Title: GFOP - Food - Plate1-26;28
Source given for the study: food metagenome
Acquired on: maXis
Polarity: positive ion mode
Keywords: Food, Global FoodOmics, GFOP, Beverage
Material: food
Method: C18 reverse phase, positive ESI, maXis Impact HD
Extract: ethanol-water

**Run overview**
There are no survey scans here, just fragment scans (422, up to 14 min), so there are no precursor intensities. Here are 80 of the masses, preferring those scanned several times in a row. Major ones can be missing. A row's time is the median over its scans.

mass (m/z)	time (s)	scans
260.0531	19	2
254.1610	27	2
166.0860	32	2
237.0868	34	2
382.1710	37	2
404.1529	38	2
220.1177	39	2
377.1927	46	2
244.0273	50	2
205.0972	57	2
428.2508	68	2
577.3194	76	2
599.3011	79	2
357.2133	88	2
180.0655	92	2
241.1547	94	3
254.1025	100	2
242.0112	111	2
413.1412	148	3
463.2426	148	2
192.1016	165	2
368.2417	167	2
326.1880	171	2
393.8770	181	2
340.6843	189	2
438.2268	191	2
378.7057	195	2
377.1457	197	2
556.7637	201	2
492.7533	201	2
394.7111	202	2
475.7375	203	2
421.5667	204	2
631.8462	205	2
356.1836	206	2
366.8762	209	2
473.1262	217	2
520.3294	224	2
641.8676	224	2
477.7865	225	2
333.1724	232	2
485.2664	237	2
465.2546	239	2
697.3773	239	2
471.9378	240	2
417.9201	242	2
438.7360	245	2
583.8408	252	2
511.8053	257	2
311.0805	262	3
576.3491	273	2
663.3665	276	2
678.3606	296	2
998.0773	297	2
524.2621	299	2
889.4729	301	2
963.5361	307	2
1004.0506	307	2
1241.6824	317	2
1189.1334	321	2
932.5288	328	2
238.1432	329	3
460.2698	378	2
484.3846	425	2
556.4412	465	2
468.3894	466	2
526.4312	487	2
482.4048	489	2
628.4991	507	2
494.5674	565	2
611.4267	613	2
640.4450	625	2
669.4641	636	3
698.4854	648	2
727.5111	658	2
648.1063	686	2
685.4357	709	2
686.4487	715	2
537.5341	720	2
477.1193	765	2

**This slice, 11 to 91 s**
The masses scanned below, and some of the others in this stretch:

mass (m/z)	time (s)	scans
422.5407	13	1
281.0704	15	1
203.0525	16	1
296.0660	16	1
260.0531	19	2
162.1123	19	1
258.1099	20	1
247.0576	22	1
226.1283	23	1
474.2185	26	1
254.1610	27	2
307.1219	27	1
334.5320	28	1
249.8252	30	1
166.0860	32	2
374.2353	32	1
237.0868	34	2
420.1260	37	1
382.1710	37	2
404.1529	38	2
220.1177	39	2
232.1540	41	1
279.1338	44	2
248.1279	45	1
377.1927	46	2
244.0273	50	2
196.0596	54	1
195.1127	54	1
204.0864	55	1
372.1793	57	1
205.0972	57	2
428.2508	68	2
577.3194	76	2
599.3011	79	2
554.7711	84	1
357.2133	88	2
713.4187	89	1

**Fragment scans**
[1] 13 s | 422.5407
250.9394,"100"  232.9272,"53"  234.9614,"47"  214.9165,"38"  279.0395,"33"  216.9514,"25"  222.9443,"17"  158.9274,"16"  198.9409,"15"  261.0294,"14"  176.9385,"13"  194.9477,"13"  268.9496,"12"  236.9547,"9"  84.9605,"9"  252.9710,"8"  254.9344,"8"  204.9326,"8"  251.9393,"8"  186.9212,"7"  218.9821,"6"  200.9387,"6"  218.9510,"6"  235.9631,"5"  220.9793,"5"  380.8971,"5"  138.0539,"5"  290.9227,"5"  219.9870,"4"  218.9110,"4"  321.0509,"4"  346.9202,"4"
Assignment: Likely inorganic or metal-containing ion. Confidence 0.65.

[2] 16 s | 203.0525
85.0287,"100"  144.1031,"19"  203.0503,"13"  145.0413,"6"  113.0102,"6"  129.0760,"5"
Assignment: Ion formula probably C6H12NaO6+. Confidence 0.54.
Peak formulas, by exact mass:
  203.0503 C6H12NaO6+ precursor
  85.0287 C4H5O2+

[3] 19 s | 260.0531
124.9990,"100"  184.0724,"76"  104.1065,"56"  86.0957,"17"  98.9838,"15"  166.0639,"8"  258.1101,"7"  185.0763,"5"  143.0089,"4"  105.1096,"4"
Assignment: Ion formula probably C6H15NO8P+. Confidence 0.74.
Peak formulas, by exact mass:
  143.0089 C2H8O5P+
  124.9990 C2H6O4P+
  104.1065 C5H14NO+
  98.9838 H4O4P+
  86.0957 C5H12N+

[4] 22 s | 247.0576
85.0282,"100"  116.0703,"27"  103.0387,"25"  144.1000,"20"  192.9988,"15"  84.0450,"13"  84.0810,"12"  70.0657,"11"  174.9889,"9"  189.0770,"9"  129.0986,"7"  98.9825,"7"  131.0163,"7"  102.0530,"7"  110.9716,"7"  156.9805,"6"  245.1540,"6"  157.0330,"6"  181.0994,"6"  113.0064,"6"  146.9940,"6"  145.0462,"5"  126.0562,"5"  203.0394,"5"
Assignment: Small ions: 116.0703 C5H10NO2+, 103.0387 C4H7O3+, 85.0282 C4H5O2+, 84.0810 C5H10N+.

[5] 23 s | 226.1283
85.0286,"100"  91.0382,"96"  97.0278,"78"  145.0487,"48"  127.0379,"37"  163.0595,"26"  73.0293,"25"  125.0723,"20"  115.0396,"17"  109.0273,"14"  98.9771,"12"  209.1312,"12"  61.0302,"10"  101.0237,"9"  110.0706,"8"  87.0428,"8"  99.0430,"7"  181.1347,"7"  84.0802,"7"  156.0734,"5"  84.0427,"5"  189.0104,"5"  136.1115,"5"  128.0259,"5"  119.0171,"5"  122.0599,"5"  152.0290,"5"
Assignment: [M+NH4]+ of C8H16O6; a weak lead is Eleutheroside C, CCOC1OC(CO)C(O)C(O)C1O or something close to it. Confidence 0.60.
Peak formulas, by exact mass:
  163.0595 C6H11O5+
  145.0487 C6H9O4+
  127.0379 C6H7O3+
  109.0273 C6H5O2+
  101.0237 C4H5O3+
  99.0430 C5H7O2+
  97.0278 C5H5O2+
  91.0382 C3H7O3+
  87.0428 C4H7O2+
  85.0286 C4H5O2+

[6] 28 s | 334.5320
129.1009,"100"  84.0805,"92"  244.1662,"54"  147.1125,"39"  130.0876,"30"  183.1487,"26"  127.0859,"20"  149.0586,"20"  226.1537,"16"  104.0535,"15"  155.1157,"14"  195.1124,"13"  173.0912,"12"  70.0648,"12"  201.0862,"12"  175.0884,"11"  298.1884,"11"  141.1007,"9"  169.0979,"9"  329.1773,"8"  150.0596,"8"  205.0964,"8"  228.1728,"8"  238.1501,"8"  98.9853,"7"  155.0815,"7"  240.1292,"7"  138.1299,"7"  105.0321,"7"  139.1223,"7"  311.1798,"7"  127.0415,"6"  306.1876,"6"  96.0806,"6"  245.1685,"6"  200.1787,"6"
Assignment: Small ions: 127.0859 C6H11N2O+, 96.0806 C6H10N+, 84.0805 C5H10N+, 70.0648 C4H8N+. Possible markers: 84.0805 (lysine or pipecolate immonium).

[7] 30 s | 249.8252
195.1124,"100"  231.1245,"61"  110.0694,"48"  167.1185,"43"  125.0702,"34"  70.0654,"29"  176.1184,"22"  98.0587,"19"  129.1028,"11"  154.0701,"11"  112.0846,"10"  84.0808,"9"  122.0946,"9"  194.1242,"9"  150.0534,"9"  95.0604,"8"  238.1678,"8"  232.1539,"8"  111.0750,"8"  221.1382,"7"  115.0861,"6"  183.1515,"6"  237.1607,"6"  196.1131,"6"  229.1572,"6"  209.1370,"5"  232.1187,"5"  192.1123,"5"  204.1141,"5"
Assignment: No confident match or formula.

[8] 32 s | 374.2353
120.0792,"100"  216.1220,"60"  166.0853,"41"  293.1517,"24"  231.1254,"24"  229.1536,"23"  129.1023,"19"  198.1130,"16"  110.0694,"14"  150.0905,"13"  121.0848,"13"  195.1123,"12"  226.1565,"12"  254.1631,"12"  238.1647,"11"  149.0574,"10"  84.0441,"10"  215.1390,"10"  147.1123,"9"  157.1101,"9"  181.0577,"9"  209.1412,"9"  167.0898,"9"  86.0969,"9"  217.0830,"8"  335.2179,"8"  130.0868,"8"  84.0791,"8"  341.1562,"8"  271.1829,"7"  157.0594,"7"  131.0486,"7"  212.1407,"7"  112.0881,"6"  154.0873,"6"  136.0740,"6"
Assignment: Small ions: 150.0905 C9H12NO+, 147.1123 C6H15N2O2+, 84.0441 C4H6NO+.

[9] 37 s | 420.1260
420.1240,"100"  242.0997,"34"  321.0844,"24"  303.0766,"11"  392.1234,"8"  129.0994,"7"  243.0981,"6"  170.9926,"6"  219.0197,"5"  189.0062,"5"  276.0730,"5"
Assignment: Ion formula probably C15H27KNO10+. Another ion of the same compound would help confirm this.

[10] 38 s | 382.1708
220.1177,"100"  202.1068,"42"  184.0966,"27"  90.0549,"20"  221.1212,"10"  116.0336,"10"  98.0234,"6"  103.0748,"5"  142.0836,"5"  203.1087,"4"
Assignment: [M+H]+ of C15H27NO10; a weak lead is CC(C)(COC1OC(CO)C(O)C(O)C1O)C(O)C(=O)NCCC(=O)O or something close to it. Confidence 0.67.
Peak formulas, by exact mass:
  220.1177 C9H18NO5+
  202.1068 C9H16NO4+
  184.0966 C9H14NO3+
  116.0336 C4H6NO3+
  103.0748 C5H11O2+
  98.0234 C4H4NO2+
  90.0549 C3H8NO2+
Candidates for C15H27NO10 [M+H]+, with the chance of each:
  CC(C)(COC1OC(CO)C(O)C(O)C1O)C(O)C(=O)NCCC(=O)O: 0.23
  other: 0.77

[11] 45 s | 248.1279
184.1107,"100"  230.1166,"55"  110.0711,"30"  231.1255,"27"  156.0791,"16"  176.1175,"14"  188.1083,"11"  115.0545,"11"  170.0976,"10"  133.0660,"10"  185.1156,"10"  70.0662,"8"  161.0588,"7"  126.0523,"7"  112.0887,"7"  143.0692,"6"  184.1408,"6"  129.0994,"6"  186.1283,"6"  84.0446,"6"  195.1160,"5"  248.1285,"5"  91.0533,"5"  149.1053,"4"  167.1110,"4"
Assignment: Ion formula probably C14H18NO3+. Another ion of the same compound would help confirm this. Confidence 0.74.
Peak formulas, by exact mass:
  248.1285 C14H18NO3+ precursor
  231.1255 C14H17NO2+•
  230.1166 C14H16NO2+ (H2O lost)
  184.1107 C13H14N+ (CH2O2 + H2O lost)
  161.0588 C10H9O2+ (C4H9NO lost)
  143.0692 C7H11O3+
  115.0545 C9H7+
  91.0533 C7H7+
  84.0446 C4H6NO+

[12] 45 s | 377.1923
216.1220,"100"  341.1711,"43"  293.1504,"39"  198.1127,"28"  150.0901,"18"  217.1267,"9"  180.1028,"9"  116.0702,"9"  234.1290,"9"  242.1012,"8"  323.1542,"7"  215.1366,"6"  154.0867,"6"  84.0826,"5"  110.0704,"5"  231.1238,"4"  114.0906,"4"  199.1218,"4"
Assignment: Ion C16H29N2O8+, likely [M+H]+ of C16H28N2O8; structure open. A better scan would help confirm this. Confidence 0.84.
Peak formulas, by exact mass:
  242.1012 C11H16NO5+
  216.1220 C10H18NO4+
  199.1218 C13H15N2+
  198.1127 C10H16NO3+
  150.0901 C9H12NO+
  116.0702 C5H10NO2+
  114.0906 C6H12NO+

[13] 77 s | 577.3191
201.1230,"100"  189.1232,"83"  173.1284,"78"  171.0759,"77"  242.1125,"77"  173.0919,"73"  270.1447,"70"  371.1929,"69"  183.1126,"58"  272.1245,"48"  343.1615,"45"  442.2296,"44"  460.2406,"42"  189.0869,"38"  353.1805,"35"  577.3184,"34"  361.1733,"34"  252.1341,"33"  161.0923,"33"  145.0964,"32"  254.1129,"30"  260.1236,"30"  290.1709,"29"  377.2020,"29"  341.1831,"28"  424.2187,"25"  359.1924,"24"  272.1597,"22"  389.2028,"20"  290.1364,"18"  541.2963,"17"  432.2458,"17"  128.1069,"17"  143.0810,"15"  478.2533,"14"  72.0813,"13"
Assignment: Likely CC(NC(=O)C(NC(=O)C(CO)NC(=O)C(NC(=O)C(N)C(C)C)C(C)O)C(C)O)C(=O)NC(C(=O)O)C(C)C or a close isomer (C24H44N6O10, [M+H]+). Confidence 0.71. Likely class: Carboxylic acids and derivatives.
Peak formulas, by exact mass:
  577.3184 C24H45N6O10+ precursor
  541.2963 C24H41N6O8+ (2 H2O lost)
  478.2533 C22H34N6O6+•
  424.2187 C21H32N2O7+•
  377.2020 C15H29N4O7+
  371.1929 C18H29NO7+•
  343.1615 C16H25NO7+•
  341.1831 C17H27NO6+•
  290.1709 C12H24N3O5+
  272.1597 C12H22N3O4+
  272.1245 C13H20O6+•
  270.1447 C12H20N3O4+
  260.1236 C10H18N3O5+
  254.1129 C11H16N3O4+
  252.1341 C12H18N3O3+
  242.1125 C10H16N3O4+
  201.1230 C9H17N2O3+
  189.1232 C8H17N2O3+
  183.1126 C9H15N2O2+
  173.1284 C8H17N2O2+
  173.0919 C7H13N2O3+
  171.0759 C7H11N2O3+
  161.0923 C6H13N2O3+
  145.0964 C6H13N2O2+
  143.0810 C6H11N2O2+
  128.1069 C7H14NO+
  72.0813 C4H10N+

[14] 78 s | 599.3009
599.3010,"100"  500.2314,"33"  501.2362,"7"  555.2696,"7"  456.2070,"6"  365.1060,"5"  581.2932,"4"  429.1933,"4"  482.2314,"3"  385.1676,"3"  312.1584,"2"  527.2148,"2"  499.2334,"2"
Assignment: Appears at about the same time as scan 13, and together they fit one molecule, C24H44N6O10, as [M+H]+ there and [M+Na]+ here. The ion is then C24H44N6NaO10+.
Peak formulas, by exact mass:
  599.3010 C24H44N6NaO10+ precursor
  499.2334 C20H36N4NaO9+
  365.1060 C13H18N4NaO7+
  312.1584 C19H22NO3+
Candidates for C24H44N6O10 [M+Na]+, with the chance of each:
  CC(NC(=O)C(NC(=O)C(CO)NC(=O)C(NC(=O)C(N)C(C)C)C(C)O)C(C)O)C(=O)NC(C(=O)O)C(C)C: 0.13
  other: 0.87

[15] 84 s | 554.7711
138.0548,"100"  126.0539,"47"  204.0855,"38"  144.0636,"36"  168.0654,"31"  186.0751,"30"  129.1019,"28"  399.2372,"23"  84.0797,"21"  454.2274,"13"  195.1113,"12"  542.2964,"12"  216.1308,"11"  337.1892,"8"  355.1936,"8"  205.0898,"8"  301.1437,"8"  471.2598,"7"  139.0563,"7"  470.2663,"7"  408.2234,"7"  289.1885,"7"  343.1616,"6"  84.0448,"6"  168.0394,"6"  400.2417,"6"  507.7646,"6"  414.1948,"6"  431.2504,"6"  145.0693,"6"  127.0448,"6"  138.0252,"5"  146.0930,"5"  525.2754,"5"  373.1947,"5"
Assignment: Small ions: 168.0654 C8H10NO3+, 168.0394 C6H6N3O3+, 138.0548 C7H8NO2+.

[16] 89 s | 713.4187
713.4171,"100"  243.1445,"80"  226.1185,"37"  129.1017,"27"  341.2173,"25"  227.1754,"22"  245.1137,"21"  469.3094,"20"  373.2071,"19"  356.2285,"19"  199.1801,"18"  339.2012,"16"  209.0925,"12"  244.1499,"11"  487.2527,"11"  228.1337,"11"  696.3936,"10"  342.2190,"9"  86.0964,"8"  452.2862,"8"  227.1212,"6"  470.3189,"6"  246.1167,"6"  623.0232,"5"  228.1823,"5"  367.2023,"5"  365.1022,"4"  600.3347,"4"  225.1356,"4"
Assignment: Small ions: 86.0964 C5H12N+.

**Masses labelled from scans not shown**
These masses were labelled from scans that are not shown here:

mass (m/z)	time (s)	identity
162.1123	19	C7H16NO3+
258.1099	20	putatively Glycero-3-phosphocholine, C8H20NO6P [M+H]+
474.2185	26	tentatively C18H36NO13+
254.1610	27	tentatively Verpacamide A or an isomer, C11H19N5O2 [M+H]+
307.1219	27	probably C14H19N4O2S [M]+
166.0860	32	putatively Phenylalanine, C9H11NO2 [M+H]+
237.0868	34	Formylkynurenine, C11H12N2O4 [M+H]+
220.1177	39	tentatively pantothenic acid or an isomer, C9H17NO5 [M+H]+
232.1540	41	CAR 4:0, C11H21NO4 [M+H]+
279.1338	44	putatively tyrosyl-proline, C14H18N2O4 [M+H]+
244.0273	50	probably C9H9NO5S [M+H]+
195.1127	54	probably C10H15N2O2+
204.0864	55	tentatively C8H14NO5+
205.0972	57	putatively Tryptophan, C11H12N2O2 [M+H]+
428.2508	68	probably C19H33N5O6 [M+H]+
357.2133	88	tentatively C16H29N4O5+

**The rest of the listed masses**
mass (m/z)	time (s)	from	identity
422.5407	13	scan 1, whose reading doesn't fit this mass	not assigned
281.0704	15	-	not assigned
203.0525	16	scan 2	tentatively C6H12NaO6+
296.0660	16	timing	probably [M+K]+ of the molecule that gives 258.1099 (putatively Glycero-3-phosphocholine)
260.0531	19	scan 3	tentatively C6H15NO8P+
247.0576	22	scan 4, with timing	probably [M+K]+ of the molecule that gives 226.1283 (tentatively Eleutheroside C or an isomer)
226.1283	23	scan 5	tentatively Eleutheroside C or an isomer, C8H16O6 [M+NH4]+
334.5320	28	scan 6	not assigned
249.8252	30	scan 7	not assigned
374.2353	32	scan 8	not assigned
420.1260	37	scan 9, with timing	probably [M+K]+ of the molecule that gives 382.1710 (C15H27NO10)
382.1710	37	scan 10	tentatively CC(C)(COC1OC(CO)C(O)C(O)C1O)C(O)C(=O)NCCC(=O)O or an isomer, C15H27NO10 [M+H]+
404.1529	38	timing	probably [M+Na]+ of the molecule that gives 382.1710 (C15H27NO10)
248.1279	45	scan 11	tentatively C14H18NO3+
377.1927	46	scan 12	probably C16H28N2O8 [M+H]+
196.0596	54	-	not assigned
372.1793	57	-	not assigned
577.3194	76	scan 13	likely CC(NC(=O)C(NC(=O)C(CO)NC(=O)C(NC(=O)C(N)C(C)C)C(C)O)C(C)O)C(=O)NC(C(=O)O)C(C)C or an isomer, C24H44N6O10 [M+H]+
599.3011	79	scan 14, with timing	probably [M+Na]+ of the molecule that gives 577.3194 (C24H44N6O10)
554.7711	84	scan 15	not assigned
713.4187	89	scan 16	not assigned

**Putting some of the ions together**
- At 20 s, 2 masses probably come from one molecule, putatively Glycero-3-phosphocholine (C8H20NO6P): 258.1099 [M+H]+ and 296.0660 [M+K]+.
- At 23 s, 2 masses probably come from one molecule, tentatively Eleutheroside C or an isomer (C8H16O6): 226.1283 [M+NH4]+ and 247.0576 [M+K]+.
- At 37 s, 3 masses probably come from one molecule, tentatively CC(C)(COC1OC(CO)C(O)C(O)C1O)C(O)C(=O)NCCC(=O)O or an isomer (C15H27NO10): 382.1710 [M+H]+, 404.1529 [M+Na]+ and 420.1260 [M+K]+.
- At 76 s, 2 masses probably come from one molecule, likely CC(NC(=O)C(NC(=O)C(CO)NC(=O)C(NC(=O)C(N)C(C)C)C(C)O)C(C)O)C(=O)NC(C(=O)O)C(C)C or an isomer (C24H44N6O10): 577.3194 [M+H]+ and 599.3011 [M+Na]+.